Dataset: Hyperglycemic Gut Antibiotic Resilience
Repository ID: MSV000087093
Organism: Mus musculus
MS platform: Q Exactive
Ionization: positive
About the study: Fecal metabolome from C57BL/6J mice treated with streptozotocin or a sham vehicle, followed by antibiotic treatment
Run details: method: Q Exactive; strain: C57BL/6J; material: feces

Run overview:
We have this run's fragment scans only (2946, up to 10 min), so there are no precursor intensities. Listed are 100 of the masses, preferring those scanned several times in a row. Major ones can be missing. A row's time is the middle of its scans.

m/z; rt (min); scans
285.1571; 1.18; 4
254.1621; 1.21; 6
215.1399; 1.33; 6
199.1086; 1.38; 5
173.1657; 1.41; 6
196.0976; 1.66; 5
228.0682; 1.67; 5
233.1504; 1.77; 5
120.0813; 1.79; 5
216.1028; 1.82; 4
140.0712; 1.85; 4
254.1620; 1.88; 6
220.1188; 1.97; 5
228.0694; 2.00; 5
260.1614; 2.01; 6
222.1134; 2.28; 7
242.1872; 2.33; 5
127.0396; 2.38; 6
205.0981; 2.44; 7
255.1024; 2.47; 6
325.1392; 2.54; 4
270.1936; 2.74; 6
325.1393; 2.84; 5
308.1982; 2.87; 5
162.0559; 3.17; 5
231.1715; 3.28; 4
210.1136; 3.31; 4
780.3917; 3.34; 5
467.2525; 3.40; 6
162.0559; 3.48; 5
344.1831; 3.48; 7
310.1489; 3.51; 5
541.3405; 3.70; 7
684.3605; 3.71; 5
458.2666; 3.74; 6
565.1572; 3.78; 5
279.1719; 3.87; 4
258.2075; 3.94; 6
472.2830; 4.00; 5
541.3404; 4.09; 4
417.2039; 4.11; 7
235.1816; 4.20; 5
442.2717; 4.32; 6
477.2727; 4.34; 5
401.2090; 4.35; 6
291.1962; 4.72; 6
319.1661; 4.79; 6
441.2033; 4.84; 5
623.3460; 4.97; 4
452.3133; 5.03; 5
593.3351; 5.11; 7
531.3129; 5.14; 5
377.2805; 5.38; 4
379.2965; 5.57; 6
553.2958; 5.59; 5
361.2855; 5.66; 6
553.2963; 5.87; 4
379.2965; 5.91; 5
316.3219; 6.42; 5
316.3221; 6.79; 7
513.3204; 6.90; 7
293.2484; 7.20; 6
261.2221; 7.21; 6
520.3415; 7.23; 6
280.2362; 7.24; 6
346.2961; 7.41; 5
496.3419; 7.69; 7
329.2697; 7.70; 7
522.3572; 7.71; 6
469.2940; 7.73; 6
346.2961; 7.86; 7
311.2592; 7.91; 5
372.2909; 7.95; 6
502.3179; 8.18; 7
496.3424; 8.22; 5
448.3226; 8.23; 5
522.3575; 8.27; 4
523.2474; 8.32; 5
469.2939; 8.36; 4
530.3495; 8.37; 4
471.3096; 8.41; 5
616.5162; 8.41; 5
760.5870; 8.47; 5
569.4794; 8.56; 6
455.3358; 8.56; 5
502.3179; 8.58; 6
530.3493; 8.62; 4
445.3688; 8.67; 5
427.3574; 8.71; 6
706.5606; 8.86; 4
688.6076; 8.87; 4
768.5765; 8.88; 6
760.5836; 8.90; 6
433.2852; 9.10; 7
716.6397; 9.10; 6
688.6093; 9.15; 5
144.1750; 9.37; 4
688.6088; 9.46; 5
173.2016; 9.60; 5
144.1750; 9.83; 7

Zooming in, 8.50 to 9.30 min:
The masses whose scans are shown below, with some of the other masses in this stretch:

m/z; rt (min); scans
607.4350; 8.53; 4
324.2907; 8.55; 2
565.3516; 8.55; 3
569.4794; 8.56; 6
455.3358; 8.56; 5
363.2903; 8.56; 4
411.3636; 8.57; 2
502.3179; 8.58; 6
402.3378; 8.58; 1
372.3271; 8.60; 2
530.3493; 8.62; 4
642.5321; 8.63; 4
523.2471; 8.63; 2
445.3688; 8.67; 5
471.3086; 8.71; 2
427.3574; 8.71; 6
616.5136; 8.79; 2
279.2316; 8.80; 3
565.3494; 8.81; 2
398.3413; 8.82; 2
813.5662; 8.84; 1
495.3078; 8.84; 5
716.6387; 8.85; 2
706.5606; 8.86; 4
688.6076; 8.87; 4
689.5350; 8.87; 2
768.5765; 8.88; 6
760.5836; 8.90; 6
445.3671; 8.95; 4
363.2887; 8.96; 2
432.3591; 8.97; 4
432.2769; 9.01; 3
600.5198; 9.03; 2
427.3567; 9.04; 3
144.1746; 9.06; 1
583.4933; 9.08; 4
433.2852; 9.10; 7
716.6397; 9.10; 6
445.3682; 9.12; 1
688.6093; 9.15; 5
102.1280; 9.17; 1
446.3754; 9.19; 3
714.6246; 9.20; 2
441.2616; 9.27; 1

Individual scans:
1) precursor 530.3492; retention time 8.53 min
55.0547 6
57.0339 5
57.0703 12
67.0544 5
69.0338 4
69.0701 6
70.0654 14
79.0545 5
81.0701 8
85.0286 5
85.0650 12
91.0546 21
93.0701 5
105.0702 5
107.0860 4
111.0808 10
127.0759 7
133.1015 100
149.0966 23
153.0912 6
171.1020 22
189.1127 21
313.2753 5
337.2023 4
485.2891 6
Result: Ion C31H48NO6+, likely [M+NH4]+ of C31H44O6; structure open. Likely class: Benzene and substituted derivatives.
Peak formulas, by exact mass: 55.0547 C4H7+; 57.0339 C3H5O+; 57.0703 C4H9+; 67.0544 C5H7+; 69.0338 C4H5O+; 69.0701 C5H9+; 79.0545 C6H7+; 81.0701 C6H9+; 85.0286 C4H5O2+; 85.0650 C5H9O+; 91.0546 C7H7+; 93.0701 C7H9+; 105.0702 C8H9+; 107.0860 C8H11+; 111.0808 C7H11O+; 127.0759 C7H11O2+; 133.1015 C10H13+; 149.0966 C10H13O+; 153.0912 C9H13O2+; 171.1020 C9H15O3+; 189.1127 C9H17O4+; 313.2753 C19H37O3+; 337.2023 C19H29O5+; 485.2891 C29H41O6+ loss of C2H7N

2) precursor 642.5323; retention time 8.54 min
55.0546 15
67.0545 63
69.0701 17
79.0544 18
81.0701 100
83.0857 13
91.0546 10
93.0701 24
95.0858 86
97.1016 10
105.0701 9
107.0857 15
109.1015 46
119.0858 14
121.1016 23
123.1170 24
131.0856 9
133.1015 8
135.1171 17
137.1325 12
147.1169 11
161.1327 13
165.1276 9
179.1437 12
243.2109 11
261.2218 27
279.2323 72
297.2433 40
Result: Best ion formula, uncertain: C37H72NO7+.
Peak formulas, by exact mass: 55.0546 C4H7+; 67.0545 C5H7+; 69.0701 C5H9+; 79.0544 C6H7+; 81.0701 C6H9+; 83.0857 C6H11+; 91.0546 C7H7+; 93.0701 C7H9+; 95.0858 C7H11+; 97.1016 C7H13+; 105.0701 C8H9+; 107.0857 C8H11+; 109.1015 C8H13+; 119.0858 C9H11+; 121.1016 C9H13+; 123.1170 C9H15+; 131.0856 C10H11+; 133.1015 C10H13+; 135.1171 C10H15+; 137.1325 C10H17+; 147.1169 C11H15+; 161.1327 C12H17+; 165.1276 C11H17O+; 179.1437 C12H19O+; 243.2109 C18H27+; 261.2218 C18H29O+; 279.2323 C18H31O2+; 297.2433 C18H33O3+

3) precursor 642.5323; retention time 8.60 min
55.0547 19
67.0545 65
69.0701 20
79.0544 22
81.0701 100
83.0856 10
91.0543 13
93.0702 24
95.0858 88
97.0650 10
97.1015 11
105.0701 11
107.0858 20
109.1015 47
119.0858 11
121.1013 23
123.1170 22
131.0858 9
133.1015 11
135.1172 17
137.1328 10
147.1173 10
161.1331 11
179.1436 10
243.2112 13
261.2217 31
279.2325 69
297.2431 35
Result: Best ion formula, uncertain: C37H72NO7+.
Peak formulas, by exact mass: 55.0547 C4H7+; 67.0545 C5H7+; 69.0701 C5H9+; 79.0544 C6H7+; 81.0701 C6H9+; 83.0856 C6H11+; 91.0543 C7H7+; 93.0702 C7H9+; 95.0858 C7H11+; 97.0650 C6H9O+; 97.1015 C7H13+; 105.0701 C8H9+; 107.0858 C8H11+; 109.1015 C8H13+; 119.0858 C9H11+; 121.1013 C9H13+; 123.1170 C9H15+; 131.0858 C10H11+; 133.1015 C10H13+; 135.1172 C10H15+; 137.1328 C10H17+; 147.1173 C11H15+; 161.1331 C12H17+; 179.1436 C12H19O+; 243.2112 C18H27+; 261.2217 C18H29O+; 279.2325 C18H31O2+; 297.2431 C18H33O3+

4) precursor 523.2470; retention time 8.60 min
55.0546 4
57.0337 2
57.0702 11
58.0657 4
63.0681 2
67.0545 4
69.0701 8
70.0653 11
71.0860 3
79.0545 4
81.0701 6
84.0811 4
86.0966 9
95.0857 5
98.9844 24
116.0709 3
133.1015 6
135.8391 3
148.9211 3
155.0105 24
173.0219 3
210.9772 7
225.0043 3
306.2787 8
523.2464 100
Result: Low-mass fragments fit 133.1015 C10H13+, 116.0709 C5H10NO2+, 95.0857 C7H11+, 86.0966 C5H12N+, 84.0811 C5H10N+, 81.0701 C6H9+, 79.0545 C6H7+, 71.0860 C5H11+, 70.0653 C4H8N+, 69.0701 C5H9+, 67.0545 C5H7+, 58.0657 C3H8N+, 57.0702 C4H9+, 57.0337 C3H5O+, 55.0546 C4H7+. Often a marker: 86.0966 (leucine or isoleucine immonium), 84.0811 (lysine or pipecolate immonium), 70.0653 (proline immonium); isomers are possible.

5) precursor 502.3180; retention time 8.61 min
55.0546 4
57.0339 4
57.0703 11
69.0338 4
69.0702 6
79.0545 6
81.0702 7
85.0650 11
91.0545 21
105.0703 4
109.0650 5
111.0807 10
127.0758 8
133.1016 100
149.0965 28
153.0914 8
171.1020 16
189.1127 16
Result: [M+NH4]+ of C29H40O6; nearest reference CCCc1ccc(C2OC(C(O)CO)C3OC(c4ccc(CCC)cc4)OC(CCC)C3O2)cc1, or a close isomer. Belongs to Benzenoids / Benzene and substituted derivatives.
Peak formulas, by exact mass: 79.0545 C6H7+; 85.0650 C5H9O+; 91.0545 C7H7+; 105.0703 C8H9+; 109.0650 C7H9O+; 133.1016 C10H13+; 149.0965 C10H13O+; 153.0914 C9H13O2+; 171.1020 C9H15O3+; 189.1127 C9H17O4+

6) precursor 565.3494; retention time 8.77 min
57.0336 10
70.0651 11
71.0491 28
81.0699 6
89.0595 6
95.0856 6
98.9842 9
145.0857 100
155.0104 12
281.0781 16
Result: Low-mass fragments fit 95.0856 C7H11+, 89.0595 C4H9O2+, 81.0699 C6H9+, 71.0491 C4H7O+, 70.0651 C4H8N+, 57.0336 C3H5O+.

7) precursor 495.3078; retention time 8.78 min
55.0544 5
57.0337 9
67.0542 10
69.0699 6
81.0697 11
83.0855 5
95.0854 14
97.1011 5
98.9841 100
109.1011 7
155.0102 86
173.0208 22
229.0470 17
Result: Ion C24H48O8P+, likely [M+H]+ of C24H47O8P; structure open. Likely class: Glycerophospholipids.
Peak formulas, by exact mass: 55.0544 C4H7+; 57.0337 C3H5O+; 67.0542 C5H7+; 69.0699 C5H9+; 81.0697 C6H9+; 83.0855 C6H11+; 95.0854 C7H11+; 97.1011 C7H13+; 98.9841 H4O4P+; 109.1011 C8H13+; 155.0102 C3H8O5P+; 173.0208 C3H10O6P+; 229.0470 C6H14O7P+

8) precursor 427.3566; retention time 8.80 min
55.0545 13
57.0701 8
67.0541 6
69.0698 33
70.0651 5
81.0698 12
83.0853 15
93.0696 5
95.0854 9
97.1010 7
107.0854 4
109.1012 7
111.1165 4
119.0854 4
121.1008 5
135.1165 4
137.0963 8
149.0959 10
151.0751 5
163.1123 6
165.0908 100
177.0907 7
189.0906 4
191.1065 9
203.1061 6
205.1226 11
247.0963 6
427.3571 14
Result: Ion C29H47O2+, likely [M+H]+ of C29H46O2; structure open. Likely class: Prenol lipids.
Possible structures for C29H46O2 [M+H]+ (probability): 0.49 CC(C)=CCCC(C)=CCCC(C)CCCC1(C)CCc2c(C)c(O)c(C)c(C)c2O1; 0.51 none of these
Peak formulas, by exact mass: 55.0545 C4H7+; 57.0701 C4H9+; 67.0541 C5H7+; 69.0698 C5H9+; 81.0698 C6H9+; 83.0853 C6H11+; 93.0696 C7H9+; 95.0854 C7H11+; 97.1010 C7H13+; 107.0854 C8H11+; 109.1012 C8H13+; 111.1165 C8H15+; 119.0854 C9H11+; 121.1008 C9H13+; 135.1165 C10H15+; 137.0963 C9H13O+; 149.0959 C10H13O+; 151.0751 C9H11O2+; 163.1123 C11H15O+; 165.0908 C10H13O2+; 177.0907 C11H13O2+; 189.0906 C12H13O2+; 191.1065 C12H15O2+; 205.1226 C13H17O2+; 427.3571 C29H47O2+ (precursor)

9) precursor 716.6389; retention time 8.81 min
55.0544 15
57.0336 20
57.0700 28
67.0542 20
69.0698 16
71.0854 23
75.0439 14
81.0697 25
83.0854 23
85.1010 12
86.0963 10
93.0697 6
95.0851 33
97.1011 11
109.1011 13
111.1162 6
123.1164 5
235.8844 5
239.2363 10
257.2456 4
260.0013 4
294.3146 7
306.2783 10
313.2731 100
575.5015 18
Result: Low-mass fragments fit 109.1011 C8H13+, 97.1011 C7H13+, 95.0851 C7H11+, 93.0697 C7H9+, 86.0963 C5H12N+, 85.1010 C6H13+, 83.0854 C6H11+, 81.0697 C6H9+, 75.0439 C3H7O2+, 71.0854 C5H11+, 69.0698 C5H9+, 67.0542 C5H7+, 57.0700 C4H9+, 57.0336 C3H5O+, 55.0544 C4H7+.

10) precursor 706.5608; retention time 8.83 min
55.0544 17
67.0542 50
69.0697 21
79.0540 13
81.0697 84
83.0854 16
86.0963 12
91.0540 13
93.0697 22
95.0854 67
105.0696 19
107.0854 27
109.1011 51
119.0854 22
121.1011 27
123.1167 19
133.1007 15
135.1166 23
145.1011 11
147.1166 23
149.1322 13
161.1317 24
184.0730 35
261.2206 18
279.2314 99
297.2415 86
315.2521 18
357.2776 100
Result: Low-mass fragments fit 149.1322 C11H17+, 147.1166 C11H15+, 145.1011 C11H13+, 135.1166 C10H15+, 123.1167 C9H15+, 121.1011 C9H13+, 119.0854 C9H11+, 109.1011 C8H13+, 107.0854 C8H11+, 105.0696 C8H9+, 95.0854 C7H11+, 93.0697 C7H9+, 91.0540 C7H7+, 86.0963 C5H12N+, 83.0854 C6H11+, 81.0697 C6H9+, 79.0540 C6H7+, 69.0697 C5H9+, 67.0542 C5H7+, 55.0544 C4H7+.

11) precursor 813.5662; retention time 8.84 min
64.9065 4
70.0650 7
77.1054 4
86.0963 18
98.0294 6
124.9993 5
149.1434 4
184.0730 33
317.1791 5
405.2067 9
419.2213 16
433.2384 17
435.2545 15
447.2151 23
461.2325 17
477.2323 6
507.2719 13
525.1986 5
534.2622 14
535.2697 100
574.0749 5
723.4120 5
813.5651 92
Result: Low-mass fragments fit 86.0963 C5H12N+, 70.0650 C4H8N+.

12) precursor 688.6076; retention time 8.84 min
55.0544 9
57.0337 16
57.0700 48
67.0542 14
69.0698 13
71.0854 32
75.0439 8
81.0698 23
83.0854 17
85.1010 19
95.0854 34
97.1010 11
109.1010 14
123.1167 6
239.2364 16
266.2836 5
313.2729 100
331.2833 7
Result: Ion C40H82NO7+, likely [M+NH4]+ of C40H78O7; structure open. Likely class: Glycerolipids.
Possible structures for C40H78O7 [M+NH4]+ (probability): 0.06 CCCCCCCCCCCCCCCCCC(=O)OCC(O)COCC(O)COC(=O)CCCCCCCCCCCCCCC (in silico); 0.04 CCCCCCCCCCCCCCCCCC(=O)OCC(COC(=O)CCCCCCCCCCCCCCC)OCC(O)CO; 0.04 CCCCCCCCCCCCCCCCCC(=O)OCC(CO)OC(CO)COC(=O)CCCCCCCCCCCCCCC; 0.86 none of these
Peak formulas, by exact mass: 55.0544 C4H7+; 57.0337 C3H5O+; 57.0700 C4H9+; 67.0542 C5H7+; 69.0698 C5H9+; 71.0854 C5H11+; 75.0439 C3H7O2+; 81.0698 C6H9+; 83.0854 C6H11+; 85.1010 C6H13+; 95.0854 C7H11+; 97.1010 C7H13+; 109.1010 C8H13+; 123.1167 C9H15+

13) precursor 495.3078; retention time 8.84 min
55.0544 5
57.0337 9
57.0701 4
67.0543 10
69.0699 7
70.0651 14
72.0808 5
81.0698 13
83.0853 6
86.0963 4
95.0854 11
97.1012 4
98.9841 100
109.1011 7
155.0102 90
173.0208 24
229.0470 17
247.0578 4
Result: Low-mass fragments fit 109.1011 C8H13+, 95.0854 C7H11+, 83.0853 C6H11+, 81.0698 C6H9+, 70.0651 C4H8N+, 69.0699 C5H9+, 67.0543 C5H7+, 57.0337 C3H5O+, 55.0544 C4H7+.

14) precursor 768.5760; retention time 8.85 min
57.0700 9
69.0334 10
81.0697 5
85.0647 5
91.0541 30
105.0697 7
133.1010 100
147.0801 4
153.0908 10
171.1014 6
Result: Ion C47H78NO7+, likely [M+NH4]+ of C47H74O7; structure open.
Possible structures for C47H74O7 [M+NH4]+ (probability): 0.08 CCCCCCCCCCCCCCCCCC(=O)OCC(O)C1OC(c2ccc(CCC)cc2)OC2C(CCC)OC(c3ccc(CCC)cc3)OC12 (in silico); 0.05 CCCCCCCCCCCCCCCCCC(=O)OC(CO)C1OC(c2ccc(CCC)cc2)OC2C(CCC)OC(c3ccc(CCC)cc3)OC12 (in silico); 0.87 none of these
Peak formulas, by exact mass: 57.0700 C4H9+; 69.0334 C4H5O+; 81.0697 C6H9+; 85.0647 C5H9O+; 91.0541 C7H7+; 105.0697 C8H9+; 133.1010 C10H13+; 147.0801 C10H11O+; 153.0908 C9H13O2+; 171.1014 C9H15O3+

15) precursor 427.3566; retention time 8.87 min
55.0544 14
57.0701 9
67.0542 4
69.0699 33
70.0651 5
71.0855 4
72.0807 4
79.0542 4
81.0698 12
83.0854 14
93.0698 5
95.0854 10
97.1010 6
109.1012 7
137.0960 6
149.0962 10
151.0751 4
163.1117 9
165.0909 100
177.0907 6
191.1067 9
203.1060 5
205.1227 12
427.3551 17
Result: Ion C29H47O2+, likely [M+H]+ of C29H46O2; structure open. Likely class: Prenol lipids.
Possible structures for C29H46O2 [M+H]+ (probability): 0.49 CC(C)=CCCC(C)=CCCC(C)CCCC1(C)CCc2c(C)c(O)c(C)c(C)c2O1; 0.51 none of these
Peak formulas, by exact mass: 55.0544 C4H7+; 57.0701 C4H9+; 67.0542 C5H7+; 69.0699 C5H9+; 71.0855 C5H11+; 79.0542 C6H7+; 81.0698 C6H9+; 83.0854 C6H11+; 93.0698 C7H9+; 95.0854 C7H11+; 97.1010 C7H13+; 109.1012 C8H13+; 137.0960 C9H13O+; 149.0962 C10H13O+; 151.0751 C9H11O2+; 163.1117 C11H15O+; 165.0909 C10H13O2+; 177.0907 C11H13O2+; 191.1067 C12H15O2+; 205.1227 C13H17O2+; 427.3551 C29H47O2+ (precursor)

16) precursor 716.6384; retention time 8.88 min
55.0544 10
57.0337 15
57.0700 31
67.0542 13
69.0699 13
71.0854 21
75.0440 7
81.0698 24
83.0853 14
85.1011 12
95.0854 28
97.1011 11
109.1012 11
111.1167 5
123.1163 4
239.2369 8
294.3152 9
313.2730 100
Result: Low-mass fragments fit 109.1012 C8H13+, 97.1011 C7H13+, 95.0854 C7H11+, 85.1011 C6H13+, 83.0853 C6H11+, 81.0698 C6H9+, 75.0440 C3H7O2+, 71.0854 C5H11+, 69.0699 C5H9+, 67.0542 C5H7+, 57.0700 C4H9+, 57.0337 C3H5O+, 55.0544 C4H7+.

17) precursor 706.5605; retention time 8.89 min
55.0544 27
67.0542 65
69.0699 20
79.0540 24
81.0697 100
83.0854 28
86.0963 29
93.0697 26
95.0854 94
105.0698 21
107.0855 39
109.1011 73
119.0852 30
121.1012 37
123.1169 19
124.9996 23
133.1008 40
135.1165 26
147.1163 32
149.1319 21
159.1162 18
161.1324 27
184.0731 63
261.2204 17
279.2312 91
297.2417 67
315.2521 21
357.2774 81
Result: Low-mass fragments fit 161.1324 C12H17+, 135.1165 C10H15+, 123.1169 C9H15+, 121.1012 C9H13+, 119.0852 C9H11+, 109.1011 C8H13+, 107.0855 C8H11+, 105.0698 C8H9+, 95.0854 C7H11+, 93.0697 C7H9+, 86.0963 C5H12N+, 83.0854 C6H11+, 81.0697 C6H9+, 79.0540 C6H7+, 69.0699 C5H9+, 67.0542 C5H7+, 55.0544 C4H7+.

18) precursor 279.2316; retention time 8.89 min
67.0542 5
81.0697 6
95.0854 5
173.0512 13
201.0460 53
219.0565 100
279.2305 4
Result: Best ion formula, uncertain: C18H31O2+. A better scan would help confirm this.

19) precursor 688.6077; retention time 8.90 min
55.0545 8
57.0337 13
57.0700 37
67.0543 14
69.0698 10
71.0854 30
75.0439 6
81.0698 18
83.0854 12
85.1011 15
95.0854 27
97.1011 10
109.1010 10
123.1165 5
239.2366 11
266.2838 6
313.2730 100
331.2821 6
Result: Ion C40H82NO7+, likely [M+NH4]+ of C40H78O7; structure open. Likely class: Glycerolipids.
Possible structures for C40H78O7 [M+NH4]+ (probability): 0.06 CCCCCCCCCCCCCCCCCC(=O)OCC(O)COCC(O)COC(=O)CCCCCCCCCCCCCCC (in silico); 0.04 CCCCCCCCCCCCCCCCCC(=O)OCC(COC(=O)CCCCCCCCCCCCCCC)OCC(O)CO; 0.04 CCCCCCCCCCCCCCCCCC(=O)OCC(CO)OC(CO)COC(=O)CCCCCCCCCCCCCCC; 0.86 none of these
Peak formulas, by exact mass: 55.0545 C4H7+; 57.0337 C3H5O+; 57.0700 C4H9+; 67.0543 C5H7+; 69.0698 C5H9+; 71.0854 C5H11+; 75.0439 C3H7O2+; 81.0698 C6H9+; 83.0854 C6H11+; 85.1011 C6H13+; 95.0854 C7H11+; 97.1011 C7H13+; 109.1010 C8H13+; 123.1165 C9H15+; 239.2366 C16H31O+; 266.2838 C18H36N+

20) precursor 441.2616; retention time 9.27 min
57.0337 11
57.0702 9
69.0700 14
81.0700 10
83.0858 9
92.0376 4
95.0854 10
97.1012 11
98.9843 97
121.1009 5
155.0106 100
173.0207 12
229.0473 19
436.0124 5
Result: Tentatively the lipid LPG O-14:1 (C20H41O8P, [M+H]+).
Peak formulas, by exact mass: 57.0337 C3H5O+; 57.0702 C4H9+; 69.0700 C5H9+; 81.0700 C6H9+; 83.0858 C6H11+; 95.0854 C7H11+; 97.1012 C7H13+; 98.9843 H4O4P+; 121.1009 C9H13+; 155.0106 C3H8O5P+; 173.0207 C3H10O6P+; 229.0473 C6H14O7P+

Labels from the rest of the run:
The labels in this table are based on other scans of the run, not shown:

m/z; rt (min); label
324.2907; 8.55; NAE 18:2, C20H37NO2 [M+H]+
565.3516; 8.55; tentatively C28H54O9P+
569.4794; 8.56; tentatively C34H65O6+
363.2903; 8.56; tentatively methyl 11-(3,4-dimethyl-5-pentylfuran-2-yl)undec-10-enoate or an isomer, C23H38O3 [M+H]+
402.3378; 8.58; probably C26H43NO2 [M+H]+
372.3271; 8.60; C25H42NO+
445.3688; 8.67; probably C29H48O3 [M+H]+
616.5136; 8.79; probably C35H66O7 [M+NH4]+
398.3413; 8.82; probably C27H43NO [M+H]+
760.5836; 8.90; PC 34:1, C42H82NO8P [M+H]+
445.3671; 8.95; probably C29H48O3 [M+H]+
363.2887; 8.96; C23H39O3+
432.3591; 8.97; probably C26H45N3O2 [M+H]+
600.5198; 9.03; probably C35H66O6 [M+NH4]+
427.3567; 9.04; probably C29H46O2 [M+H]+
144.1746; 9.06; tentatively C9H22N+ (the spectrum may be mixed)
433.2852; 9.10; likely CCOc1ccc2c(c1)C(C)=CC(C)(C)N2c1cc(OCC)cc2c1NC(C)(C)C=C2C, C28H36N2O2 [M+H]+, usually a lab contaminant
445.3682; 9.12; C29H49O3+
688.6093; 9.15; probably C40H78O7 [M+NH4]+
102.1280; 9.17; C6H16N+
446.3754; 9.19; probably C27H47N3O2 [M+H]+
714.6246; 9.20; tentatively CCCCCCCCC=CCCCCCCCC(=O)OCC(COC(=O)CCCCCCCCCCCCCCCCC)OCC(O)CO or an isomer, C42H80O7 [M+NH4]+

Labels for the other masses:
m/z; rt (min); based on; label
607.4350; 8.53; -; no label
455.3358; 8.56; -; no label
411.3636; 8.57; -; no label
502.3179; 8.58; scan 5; tentatively CCCc1ccc(C2OC(C(O)CO)C3OC(c4ccc(CCC)cc4)OC(CCC)C3O2)cc1 or an isomer, C29H40O6 [M+NH4]+
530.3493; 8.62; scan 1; probably C31H44O6 [M+NH4]+
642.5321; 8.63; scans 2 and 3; tentatively C37H72NO7+
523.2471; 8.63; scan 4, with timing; probably [M+K]+ of the molecule that gives 502.3179 (C29H40O6)
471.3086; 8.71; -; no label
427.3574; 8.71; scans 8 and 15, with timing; probably [M+H-H2O]+ of the molecule that gives 445.3688 (C29H48O3)
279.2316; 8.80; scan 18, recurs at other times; tentatively C18H31O2+ (perhaps background, or a peak's tail)
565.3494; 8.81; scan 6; no label
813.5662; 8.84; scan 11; no label
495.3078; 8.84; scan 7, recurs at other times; probably C24H47O8P [M+H]+ (perhaps background, or a peak's tail)
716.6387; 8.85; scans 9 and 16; no label
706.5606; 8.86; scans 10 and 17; no label
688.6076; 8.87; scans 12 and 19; probably C40H78O7 [M+NH4]+
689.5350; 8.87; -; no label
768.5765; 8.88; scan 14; probably C47H74O7 [M+NH4]+
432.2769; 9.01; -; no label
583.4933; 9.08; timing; probably [M+H]+ of the molecule that gives 600.5198 (C35H66O6)
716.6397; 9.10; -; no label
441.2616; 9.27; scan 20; tentatively LPG O-14:1, C20H41O8P [M+H]+

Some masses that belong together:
- At 8.58 min, 2 masses probably come from one molecule, tentatively CCCc1ccc(C2OC(C(O)CO)C3OC(c4ccc(CCC)cc4)OC(CCC)C3O2)cc1 or an isomer (C29H40O6): 502.3179 [M+NH4]+ and 523.2471 [M+K]+.
- At 8.67 min, 2 masses probably come from one molecule, C29H48O3: 445.3688 [M+H]+ and 427.3574 [M+H-H2O]+.
- At 9.03 min, 2 masses probably come from one molecule, C35H66O6: 600.5198 [M+NH4]+ and 583.4933 [M+H]+.